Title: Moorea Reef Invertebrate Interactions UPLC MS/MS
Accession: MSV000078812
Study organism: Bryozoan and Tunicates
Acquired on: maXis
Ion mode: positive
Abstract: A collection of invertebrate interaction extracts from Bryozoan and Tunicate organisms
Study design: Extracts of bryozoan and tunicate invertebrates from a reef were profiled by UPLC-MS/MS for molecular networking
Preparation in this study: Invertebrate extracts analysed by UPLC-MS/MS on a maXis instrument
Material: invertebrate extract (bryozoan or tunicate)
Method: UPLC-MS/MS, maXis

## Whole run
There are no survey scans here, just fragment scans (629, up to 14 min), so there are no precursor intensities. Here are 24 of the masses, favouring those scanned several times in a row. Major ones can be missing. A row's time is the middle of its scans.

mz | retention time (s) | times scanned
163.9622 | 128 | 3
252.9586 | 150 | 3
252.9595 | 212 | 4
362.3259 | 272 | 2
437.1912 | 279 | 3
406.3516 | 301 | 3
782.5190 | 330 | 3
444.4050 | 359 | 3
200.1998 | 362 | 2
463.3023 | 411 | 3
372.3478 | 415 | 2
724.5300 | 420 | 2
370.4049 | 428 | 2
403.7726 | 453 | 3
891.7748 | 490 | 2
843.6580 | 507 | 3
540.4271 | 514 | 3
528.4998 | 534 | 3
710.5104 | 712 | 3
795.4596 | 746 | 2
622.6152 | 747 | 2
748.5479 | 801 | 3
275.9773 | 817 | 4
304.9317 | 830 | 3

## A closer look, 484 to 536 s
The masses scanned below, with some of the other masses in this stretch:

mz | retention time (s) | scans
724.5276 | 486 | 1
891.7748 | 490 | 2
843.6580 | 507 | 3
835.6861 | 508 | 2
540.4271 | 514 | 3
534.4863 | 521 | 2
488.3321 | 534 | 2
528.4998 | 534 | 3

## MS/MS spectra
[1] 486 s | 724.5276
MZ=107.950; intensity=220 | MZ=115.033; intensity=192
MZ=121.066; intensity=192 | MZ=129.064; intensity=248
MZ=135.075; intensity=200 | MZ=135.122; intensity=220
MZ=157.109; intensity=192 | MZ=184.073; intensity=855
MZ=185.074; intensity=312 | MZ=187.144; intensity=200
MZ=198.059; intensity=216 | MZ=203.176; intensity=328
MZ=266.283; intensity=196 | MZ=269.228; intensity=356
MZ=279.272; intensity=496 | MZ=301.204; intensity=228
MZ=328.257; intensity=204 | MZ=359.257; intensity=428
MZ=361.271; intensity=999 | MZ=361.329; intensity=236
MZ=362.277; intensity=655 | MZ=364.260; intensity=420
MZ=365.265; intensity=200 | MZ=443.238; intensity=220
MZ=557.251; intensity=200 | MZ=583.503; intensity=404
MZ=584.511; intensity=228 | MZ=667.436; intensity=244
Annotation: Ion formula C41H75NO7P+; adduct and structure open. Class: Glycerophospholipids.

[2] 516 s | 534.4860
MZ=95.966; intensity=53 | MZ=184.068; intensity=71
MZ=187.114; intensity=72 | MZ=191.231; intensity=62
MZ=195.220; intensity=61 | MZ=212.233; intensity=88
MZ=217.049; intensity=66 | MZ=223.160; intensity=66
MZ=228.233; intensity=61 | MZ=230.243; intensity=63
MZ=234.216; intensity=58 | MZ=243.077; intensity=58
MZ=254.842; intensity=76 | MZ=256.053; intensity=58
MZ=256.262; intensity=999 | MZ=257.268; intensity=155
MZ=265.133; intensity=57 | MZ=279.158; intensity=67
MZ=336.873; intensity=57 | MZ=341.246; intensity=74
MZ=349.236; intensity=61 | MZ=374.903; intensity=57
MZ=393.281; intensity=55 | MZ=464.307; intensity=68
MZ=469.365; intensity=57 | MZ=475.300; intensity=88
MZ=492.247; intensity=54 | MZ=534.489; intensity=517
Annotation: Ion formula C32H65NNaO3+; adduct and structure open. Another ion of the same compound would help confirm this.

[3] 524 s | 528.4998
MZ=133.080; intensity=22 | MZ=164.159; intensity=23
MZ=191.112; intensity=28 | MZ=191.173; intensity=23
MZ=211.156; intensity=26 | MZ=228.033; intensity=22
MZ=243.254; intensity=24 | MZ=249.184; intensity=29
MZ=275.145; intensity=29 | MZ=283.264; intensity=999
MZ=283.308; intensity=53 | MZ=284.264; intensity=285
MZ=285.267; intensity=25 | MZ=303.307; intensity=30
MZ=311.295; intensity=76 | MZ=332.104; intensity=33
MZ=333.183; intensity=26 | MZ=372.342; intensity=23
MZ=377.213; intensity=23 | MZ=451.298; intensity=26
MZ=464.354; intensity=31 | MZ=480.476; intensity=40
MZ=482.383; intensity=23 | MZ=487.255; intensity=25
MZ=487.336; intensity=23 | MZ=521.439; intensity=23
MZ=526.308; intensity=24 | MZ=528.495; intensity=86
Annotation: Ion formula C32H66NO4+; adduct and structure open. Class: Fatty Acyls.

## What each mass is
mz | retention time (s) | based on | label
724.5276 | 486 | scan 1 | C41H75NO7P+
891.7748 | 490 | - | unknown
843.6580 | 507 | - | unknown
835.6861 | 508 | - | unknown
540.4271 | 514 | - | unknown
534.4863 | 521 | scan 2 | probably C32H65NNaO3+
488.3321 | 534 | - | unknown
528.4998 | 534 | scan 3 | C32H66NO4+